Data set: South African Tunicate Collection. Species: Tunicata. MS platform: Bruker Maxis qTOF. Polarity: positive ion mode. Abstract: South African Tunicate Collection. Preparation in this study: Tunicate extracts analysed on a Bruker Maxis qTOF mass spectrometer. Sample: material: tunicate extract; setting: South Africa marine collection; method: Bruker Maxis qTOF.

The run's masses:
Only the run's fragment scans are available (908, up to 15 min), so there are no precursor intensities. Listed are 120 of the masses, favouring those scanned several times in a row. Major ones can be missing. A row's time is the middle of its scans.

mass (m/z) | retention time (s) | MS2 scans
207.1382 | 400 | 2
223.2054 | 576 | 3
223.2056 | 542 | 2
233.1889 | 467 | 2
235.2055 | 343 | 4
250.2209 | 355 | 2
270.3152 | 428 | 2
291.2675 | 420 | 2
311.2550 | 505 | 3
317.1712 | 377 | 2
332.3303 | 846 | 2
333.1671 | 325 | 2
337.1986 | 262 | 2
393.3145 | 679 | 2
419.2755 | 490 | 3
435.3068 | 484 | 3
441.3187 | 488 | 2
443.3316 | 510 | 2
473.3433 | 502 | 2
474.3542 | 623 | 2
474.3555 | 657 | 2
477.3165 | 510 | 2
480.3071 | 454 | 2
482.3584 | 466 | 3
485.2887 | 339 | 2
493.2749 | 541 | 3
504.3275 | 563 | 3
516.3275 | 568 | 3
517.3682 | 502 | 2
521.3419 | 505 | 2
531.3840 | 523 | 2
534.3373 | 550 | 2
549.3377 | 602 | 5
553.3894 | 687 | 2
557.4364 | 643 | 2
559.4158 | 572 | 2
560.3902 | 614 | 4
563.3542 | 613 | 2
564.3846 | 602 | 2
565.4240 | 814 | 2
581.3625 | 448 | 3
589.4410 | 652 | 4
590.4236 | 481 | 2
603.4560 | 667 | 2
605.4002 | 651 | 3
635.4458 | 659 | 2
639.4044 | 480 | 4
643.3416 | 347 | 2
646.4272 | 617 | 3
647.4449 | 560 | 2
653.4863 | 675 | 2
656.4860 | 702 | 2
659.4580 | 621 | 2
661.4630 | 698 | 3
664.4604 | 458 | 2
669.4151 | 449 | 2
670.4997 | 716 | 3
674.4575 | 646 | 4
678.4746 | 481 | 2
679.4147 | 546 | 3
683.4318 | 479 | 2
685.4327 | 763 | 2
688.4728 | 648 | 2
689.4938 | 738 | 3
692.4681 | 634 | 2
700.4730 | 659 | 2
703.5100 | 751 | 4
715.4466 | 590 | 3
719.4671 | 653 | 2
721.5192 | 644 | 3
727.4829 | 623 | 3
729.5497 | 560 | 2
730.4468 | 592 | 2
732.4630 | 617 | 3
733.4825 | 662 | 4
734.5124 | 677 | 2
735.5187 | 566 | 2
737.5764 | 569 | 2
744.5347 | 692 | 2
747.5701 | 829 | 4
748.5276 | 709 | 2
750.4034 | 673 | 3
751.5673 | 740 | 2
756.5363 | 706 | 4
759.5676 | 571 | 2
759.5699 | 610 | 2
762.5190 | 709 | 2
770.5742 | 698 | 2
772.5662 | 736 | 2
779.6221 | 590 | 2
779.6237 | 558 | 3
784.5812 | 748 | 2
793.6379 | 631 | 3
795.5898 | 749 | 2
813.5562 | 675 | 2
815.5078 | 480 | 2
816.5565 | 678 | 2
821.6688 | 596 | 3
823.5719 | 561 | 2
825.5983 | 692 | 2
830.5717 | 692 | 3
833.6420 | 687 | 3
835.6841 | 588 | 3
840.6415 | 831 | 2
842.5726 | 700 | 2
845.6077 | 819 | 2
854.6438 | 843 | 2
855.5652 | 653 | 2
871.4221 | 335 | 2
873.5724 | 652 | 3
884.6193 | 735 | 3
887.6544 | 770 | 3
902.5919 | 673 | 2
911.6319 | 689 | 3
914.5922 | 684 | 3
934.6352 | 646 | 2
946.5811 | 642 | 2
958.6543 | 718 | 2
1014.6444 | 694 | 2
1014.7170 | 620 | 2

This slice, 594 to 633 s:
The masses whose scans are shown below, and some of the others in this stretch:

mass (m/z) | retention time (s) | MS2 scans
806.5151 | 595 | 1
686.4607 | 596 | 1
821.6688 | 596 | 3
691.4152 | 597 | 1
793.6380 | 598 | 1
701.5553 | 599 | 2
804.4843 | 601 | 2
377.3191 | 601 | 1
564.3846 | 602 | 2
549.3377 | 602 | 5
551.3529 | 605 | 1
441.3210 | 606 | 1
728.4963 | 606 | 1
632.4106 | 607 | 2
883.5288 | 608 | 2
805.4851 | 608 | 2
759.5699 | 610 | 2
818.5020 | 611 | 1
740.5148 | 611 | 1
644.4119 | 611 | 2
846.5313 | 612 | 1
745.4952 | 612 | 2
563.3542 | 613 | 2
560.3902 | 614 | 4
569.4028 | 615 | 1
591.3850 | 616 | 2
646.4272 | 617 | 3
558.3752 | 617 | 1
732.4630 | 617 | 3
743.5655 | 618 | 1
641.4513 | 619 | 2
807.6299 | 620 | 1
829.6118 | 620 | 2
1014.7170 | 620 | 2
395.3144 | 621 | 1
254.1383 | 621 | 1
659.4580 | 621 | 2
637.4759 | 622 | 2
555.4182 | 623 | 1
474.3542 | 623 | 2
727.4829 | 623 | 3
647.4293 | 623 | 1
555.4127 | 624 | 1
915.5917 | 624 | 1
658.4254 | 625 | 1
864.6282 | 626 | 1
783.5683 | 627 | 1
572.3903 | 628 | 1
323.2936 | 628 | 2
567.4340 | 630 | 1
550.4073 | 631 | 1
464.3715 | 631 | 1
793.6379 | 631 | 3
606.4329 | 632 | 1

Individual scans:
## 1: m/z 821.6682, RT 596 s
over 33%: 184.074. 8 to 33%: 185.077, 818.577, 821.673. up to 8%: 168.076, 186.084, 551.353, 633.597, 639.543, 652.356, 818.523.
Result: Likely formula C45H93N2O8P ([M+H]+, ion C45H94N2O8P+). This scan alone may not settle the call.
Peak formulas, by exact mass: 184.074 C5H15NO4P+ | 633.597 C38H82O4P+ (C7H12N2O4 lost) | 639.543 C34H76N2O6P+ (C11H18O2 lost) | 821.673 C45H94N2O8P+ precursor

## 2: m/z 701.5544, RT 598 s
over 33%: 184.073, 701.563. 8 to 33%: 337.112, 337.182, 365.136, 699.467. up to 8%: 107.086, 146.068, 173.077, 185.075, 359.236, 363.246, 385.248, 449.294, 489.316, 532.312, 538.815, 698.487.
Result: A weak lead: SM 34:2;O2, C39H77N2O6P, [M+H]+.
Peak formulas, by exact mass: 107.086 C8H11+ | 184.073 C5H15NO4P+ | 701.563 C39H78N2O6P+ precursor

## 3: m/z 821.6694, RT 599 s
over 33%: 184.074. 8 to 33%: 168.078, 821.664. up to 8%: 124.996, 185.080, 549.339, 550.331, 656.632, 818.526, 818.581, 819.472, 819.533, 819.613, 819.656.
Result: Ion formula C45H94N2O8P+; adduct and structure open. This scan alone may not settle the call.
Peak formulas, by exact mass: 168.078 C5H15NO3P+ | 184.074 C5H15NO4P+ | 185.080 C9H13O4+

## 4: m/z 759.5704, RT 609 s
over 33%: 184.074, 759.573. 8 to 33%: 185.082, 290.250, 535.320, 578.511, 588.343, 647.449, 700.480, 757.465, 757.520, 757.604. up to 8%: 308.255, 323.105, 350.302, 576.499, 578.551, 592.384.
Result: A weak lead: PC 34:2, C42H80NO8P, [M+H]+. What was isolated is the M+1 isotope of that ion.

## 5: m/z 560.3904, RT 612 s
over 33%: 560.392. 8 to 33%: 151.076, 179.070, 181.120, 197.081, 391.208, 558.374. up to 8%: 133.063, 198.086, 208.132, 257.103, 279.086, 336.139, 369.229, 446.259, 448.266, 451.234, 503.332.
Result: Best ion formula, uncertain: C31H55NNaO6+.
Peak formulas, by exact mass: 133.063 C7H10NaO+ | 151.076 C9H11O2+ | 181.120 C9H18NaO2+ | 197.081 C10H13O4+ | 257.103 C12H17O6+ | 369.229 C20H33O6+ (C11H22NNa lost) | 391.208 C20H32NaO6+ (C11H23N lost) | 448.266 C23H39NNaO6+ (C8H16 lost) | 503.332 C28H48NaO6+ (C3H7N lost) | 560.392 C31H55NNaO6+ precursor

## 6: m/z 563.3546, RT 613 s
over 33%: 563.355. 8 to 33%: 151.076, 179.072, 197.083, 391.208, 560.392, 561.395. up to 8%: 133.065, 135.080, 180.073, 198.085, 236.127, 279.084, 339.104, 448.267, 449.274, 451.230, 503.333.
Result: Best ion formula, uncertain: C30H52NaO8+.
Peak formulas, by exact mass: 133.065 C9H9O+ | 151.076 C9H11O2+ | 179.072 C10H11O3+ | 197.083 C10H13O4+ | 279.084 C12H16NaO6+ | 339.104 C14H20NaO8+ | 391.208 C20H32NaO6+ (C10H20O2 lost) | 451.230 C22H36NaO8+ (C8H16 lost) | 503.333 C28H48NaO6+ (C2H4O2 lost) | 563.355 C30H52NaO8+ precursor

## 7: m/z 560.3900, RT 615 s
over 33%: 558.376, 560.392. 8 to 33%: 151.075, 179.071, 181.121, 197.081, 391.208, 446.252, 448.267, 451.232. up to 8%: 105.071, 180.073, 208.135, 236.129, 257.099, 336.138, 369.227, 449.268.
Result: Best ion formula, uncertain: C31H55NNaO6+.

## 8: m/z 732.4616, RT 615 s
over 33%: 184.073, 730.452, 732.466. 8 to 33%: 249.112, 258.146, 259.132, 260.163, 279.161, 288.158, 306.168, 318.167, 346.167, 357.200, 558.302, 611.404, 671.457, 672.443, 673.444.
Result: Level 4: C41H67NO8P+.
Peak formulas, by exact mass: 184.073 C5H15NO4P+ | 249.112 C14H17O4+ | 258.146 C9H25NO5P+ | 279.161 C16H23O4+ | 318.167 C11H29NO7P+ | 346.167 C19H24NO5+ | 558.302 C31H45NO6P+ (C10H22O2 lost) | 611.404 C34H60O7P+ (C7H7NO lost) | 672.443 C39H63NO6P+ (C2H4O2 lost) | 732.466 C41H67NO8P+ precursor

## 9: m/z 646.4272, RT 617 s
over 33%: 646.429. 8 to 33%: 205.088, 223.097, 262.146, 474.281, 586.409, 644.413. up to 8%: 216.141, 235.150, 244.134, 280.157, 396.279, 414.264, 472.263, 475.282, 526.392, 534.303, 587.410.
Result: Best ion formula, uncertain: C35H61NNaO8+. This scan alone may not settle the call.
Peak formulas, by exact mass: 223.097 C12H15O4+ | 235.150 C18H19+ | 244.134 C15H18NO2+ | 262.146 C15H20NO3+ | 280.157 C15H22NO4+ | 414.264 C23H37NNaO4+ | 474.281 C25H41NNaO6+ (C10H20O2 lost) | 534.303 C27H45NNaO8+ (C8H16 lost) | 586.409 C33H57NNaO6+ (C2H4O2 lost) | 646.429 C35H61NNaO8+ precursor

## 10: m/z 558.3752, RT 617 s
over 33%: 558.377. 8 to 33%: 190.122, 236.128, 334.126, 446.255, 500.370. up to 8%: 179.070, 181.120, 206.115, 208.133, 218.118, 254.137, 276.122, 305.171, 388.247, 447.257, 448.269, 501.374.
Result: Formula candidates: C28H52N3O8+ 0.12. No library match.

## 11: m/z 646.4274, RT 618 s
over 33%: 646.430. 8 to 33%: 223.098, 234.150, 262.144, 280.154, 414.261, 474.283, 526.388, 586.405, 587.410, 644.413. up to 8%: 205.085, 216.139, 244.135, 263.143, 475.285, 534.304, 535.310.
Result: Best ion formula, uncertain: C35H61NNaO8+.
Peak formulas, by exact mass: 216.139 C14H18NO+ | 223.098 C12H15O4+ | 234.150 C14H20NO2+ | 244.135 C15H18NO2+ | 262.144 C15H20NO3+ | 263.143 C19H19O+ | 414.261 C23H37NNaO4+ | 474.283 C25H41NNaO6+ (C10H20O2 lost) | 534.304 C27H45NNaO8+ (C8H16 lost) | 586.405 C33H57NNaO6+ (C2H4O2 lost) | 646.430 C35H61NNaO8+ precursor

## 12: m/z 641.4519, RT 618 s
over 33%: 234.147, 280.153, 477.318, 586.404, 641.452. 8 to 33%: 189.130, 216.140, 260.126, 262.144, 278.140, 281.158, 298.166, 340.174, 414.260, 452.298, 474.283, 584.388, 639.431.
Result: Best ion formula, uncertain: C36H62N2NaO6+. Another ion of the same compound would help confirm this.
Peak formulas, by exact mass: 216.140 C14H18NO+ | 234.147 C12H21NNaO2+ | 260.126 C13H19NNaO3+ | 278.140 C15H20NO4+ | 298.166 C15H24NO5+ | 414.260 C23H37NNaO4+ | 584.388 C33H55NNaO6+ (C3H7N lost) | 641.452 C36H62N2NaO6+ precursor

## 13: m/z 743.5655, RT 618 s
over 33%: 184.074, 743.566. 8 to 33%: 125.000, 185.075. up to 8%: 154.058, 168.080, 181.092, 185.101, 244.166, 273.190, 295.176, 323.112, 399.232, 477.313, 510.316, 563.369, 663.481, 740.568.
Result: A weak lead: SM 36:3;O3, C41H79N2O7P, [M+H]+. This scan alone may not settle the call.
Peak formulas, by exact mass: 184.074 C5H15NO4P+ | 477.313 C23H46N2O6P+ | 743.566 C41H80N2O7P+ precursor

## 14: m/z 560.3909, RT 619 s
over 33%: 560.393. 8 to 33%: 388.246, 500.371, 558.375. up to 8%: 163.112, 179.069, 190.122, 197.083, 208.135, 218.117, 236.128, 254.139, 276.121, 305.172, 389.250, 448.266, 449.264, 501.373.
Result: Likely formula C31H55NO6 ([M+Na]+, ion C31H55NNaO6+).
Peak formulas, by exact mass: 163.112 C11H15O+ | 190.122 C12H16NO+ | 208.135 C12H18NO2+ | 254.139 C13H20NO4+ | 305.172 C16H26NaO4+ | 388.246 C21H35NNaO4+ (C10H20O2 lost) | 448.266 C23H39NNaO6+ (C8H16 lost) | 500.371 C29H51NNaO4+ (C2H4O2 lost) | 560.393 C31H55NNaO6+ precursor

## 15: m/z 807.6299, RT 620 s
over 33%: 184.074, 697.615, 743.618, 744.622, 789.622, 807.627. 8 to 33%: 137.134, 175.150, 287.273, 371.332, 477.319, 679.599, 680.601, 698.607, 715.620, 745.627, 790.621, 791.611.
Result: Losses from the precursor: H2O to 789.622, CH2O2 + H2O to 743.618. Low-mass fragments fit 137.134 C10H17+. No confident formula. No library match.

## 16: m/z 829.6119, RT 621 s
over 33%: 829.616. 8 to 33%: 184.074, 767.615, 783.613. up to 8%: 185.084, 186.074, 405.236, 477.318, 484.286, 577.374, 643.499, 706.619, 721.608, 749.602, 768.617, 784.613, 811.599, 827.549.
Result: Losses from the precursor: H2O to 811.599, CH2O2 to 783.613. No confident formula. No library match.

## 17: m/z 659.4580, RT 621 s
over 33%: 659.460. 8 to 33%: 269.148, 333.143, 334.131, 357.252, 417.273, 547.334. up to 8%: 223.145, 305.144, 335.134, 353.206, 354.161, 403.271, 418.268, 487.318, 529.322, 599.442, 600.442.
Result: Likely formula C36H64N2O7 ([M+Na]+, ion C36H64N2NaO7+). This scan alone may not settle the call.
Peak formulas, by exact mass: 334.131 C17H20NO6+ | 487.318 C26H44N2NaO5+ (C10H20O2 lost) | 529.322 C28H46N2NaO6+ (C8H18O lost) | 547.334 C28H48N2NaO7+ (C8H16 lost) | 659.460 C36H64N2NaO7+ precursor

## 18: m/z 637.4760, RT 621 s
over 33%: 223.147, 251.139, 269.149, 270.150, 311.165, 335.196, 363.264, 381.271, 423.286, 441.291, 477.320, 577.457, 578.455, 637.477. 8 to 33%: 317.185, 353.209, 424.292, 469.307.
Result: Appears at about the same time as scan 17, and together they fit one molecule, C36H64N2O7, as [M+Na]+ there and [M+H]+ here. That would make the ion C36H65N2O7+.
Peak formulas, by exact mass: 251.139 C13H19N2O3+ | 269.149 C13H21N2O4+ | 270.150 C17H20NO2+ | 311.165 C20H23O3+ | 317.185 C18H25N2O3+ | 335.196 C18H27N2O4+ | 353.209 C18H29N2O5+ | 363.264 C21H35N2O3+ | 423.286 C23H39N2O5+ | 477.320 C28H45O6+ (C8H20N2O lost) | 577.457 C34H61N2O5+ (C2H4O2 lost) | 637.477 C36H65N2O7+ precursor

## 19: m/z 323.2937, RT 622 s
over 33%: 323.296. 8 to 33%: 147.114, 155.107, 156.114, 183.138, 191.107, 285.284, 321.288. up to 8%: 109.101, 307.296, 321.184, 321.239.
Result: Best ion formula, uncertain: C21H39O2+. This scan alone may not settle the call.

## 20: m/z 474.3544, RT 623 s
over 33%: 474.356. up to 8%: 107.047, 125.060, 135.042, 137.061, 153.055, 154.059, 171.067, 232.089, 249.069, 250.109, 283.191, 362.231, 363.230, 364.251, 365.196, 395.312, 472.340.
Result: Best ion formula, uncertain: C29H48NO4+. This scan alone may not settle the call.
Peak formulas, by exact mass: 125.060 C7H9O2+ | 137.061 C8H9O2+ | 153.055 C8H9O3+ | 171.067 C8H11O4+ | 250.109 C13H16NO4+ | 283.191 C16H27O4+ (C13H21N lost) | 362.231 C21H32NO4+ (C8H16 lost) | 364.251 C21H34NO4+ (C8H14 lost) | 474.356 C29H48NO4+ precursor

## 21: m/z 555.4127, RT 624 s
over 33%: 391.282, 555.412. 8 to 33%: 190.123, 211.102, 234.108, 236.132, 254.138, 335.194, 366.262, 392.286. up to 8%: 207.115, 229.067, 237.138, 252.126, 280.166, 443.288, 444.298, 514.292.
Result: No confident formula. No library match.

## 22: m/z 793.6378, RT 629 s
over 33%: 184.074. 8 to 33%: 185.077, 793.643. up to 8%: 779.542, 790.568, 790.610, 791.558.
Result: Likely formula C43H86NO8P ([M+NH4]+, ion C43H90N2O8P+).
Peak formulas, by exact mass: 184.074 C5H15NO4P+ | 793.643 C43H90N2O8P+ precursor

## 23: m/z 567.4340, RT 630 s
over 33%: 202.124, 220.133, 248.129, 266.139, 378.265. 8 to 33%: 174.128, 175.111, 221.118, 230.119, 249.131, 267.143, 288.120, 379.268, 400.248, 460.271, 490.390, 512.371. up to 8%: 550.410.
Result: No confident formula. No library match.

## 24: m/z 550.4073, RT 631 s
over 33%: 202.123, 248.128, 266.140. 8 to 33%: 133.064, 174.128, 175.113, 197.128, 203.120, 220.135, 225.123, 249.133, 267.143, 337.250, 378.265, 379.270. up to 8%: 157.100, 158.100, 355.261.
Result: Low-mass fragments fit 174.128 C12H16N+. Formula candidates: C27H56N3O8+ 0.08. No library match.

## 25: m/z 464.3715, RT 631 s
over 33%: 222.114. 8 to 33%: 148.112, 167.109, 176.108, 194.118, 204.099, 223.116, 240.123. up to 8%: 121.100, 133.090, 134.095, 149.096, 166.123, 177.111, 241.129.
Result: Ion formula C28H50NO4+; adduct and structure open. Class: Fatty Acyls.
Peak formulas, by exact mass: 121.100 C9H13+ | 148.112 C10H14N+ | 149.096 C10H13O+ | 166.123 C10H16NO+ | 176.108 C11H14NO+ | 194.118 C11H16NO2+ | 222.114 C12H16NO3+ | 240.123 C12H18NO4+

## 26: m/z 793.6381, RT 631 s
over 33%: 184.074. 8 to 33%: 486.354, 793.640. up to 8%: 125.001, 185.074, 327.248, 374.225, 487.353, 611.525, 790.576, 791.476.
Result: Likely formula C43H86NO8P ([M+NH4]+, ion C43H90N2O8P+). This scan alone may not settle the call.
Peak formulas, by exact mass: 125.001 C2H6O4P+ | 184.074 C5H15NO4P+ | 486.354 C23H53NO7P+ | 487.353 C22H52N2O7P+ | 793.640 C43H90N2O8P+ precursor

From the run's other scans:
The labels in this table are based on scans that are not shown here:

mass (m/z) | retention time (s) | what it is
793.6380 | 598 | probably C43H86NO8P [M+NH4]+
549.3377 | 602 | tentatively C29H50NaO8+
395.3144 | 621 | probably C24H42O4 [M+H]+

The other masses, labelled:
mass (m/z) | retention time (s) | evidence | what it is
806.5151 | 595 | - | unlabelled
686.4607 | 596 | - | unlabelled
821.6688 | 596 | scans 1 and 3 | probably C45H93N2O8P [M+H]+
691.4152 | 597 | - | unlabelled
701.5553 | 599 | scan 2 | tentatively SM 34:2;O2, C39H77N2O6P [M+H]+
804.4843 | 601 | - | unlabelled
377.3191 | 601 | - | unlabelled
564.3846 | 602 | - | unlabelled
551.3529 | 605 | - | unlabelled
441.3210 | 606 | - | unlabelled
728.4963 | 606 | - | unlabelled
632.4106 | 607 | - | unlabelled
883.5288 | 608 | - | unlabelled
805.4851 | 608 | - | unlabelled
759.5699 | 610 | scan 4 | perhaps an isotope peak of C42H81NO8P+
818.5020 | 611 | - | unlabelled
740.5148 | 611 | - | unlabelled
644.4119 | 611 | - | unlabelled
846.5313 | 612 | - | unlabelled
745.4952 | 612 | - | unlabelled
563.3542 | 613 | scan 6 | tentatively C30H52NaO8+
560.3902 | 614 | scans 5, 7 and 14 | probably C31H55NO6 [M+Na]+
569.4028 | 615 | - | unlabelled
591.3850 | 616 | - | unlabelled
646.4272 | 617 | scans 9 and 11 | tentatively C35H61NNaO8+
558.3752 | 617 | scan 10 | unlabelled
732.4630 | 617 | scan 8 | C41H67NO8P+
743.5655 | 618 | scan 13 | tentatively SM 36:3;O3, C41H79N2O7P [M+H]+
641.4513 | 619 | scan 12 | tentatively C36H62N2NaO6+
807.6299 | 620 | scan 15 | unlabelled
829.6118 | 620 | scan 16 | unlabelled
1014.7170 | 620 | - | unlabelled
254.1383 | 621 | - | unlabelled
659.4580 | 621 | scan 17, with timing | probably [M+Na]+ of the molecule that gives 637.4759 (C36H64N2O7)
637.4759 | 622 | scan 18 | probably C36H64N2O7 [M+H]+
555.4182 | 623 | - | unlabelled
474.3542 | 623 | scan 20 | tentatively C29H48NO4+
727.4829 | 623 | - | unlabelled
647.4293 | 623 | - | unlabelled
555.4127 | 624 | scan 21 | unlabelled
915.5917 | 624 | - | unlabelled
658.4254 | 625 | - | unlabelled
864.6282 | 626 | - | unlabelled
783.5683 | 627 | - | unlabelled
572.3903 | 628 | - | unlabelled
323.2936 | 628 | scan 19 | tentatively C21H39O2+
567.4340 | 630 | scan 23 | unlabelled
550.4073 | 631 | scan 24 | unlabelled
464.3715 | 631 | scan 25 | C28H50NO4+
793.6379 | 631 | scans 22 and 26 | probably C43H86NO8P [M+NH4]+
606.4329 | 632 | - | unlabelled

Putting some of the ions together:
- At 622 s, 2 masses probably come from one molecule, C36H64N2O7: 637.4759 [M+H]+ and 659.4580 [M+Na]+.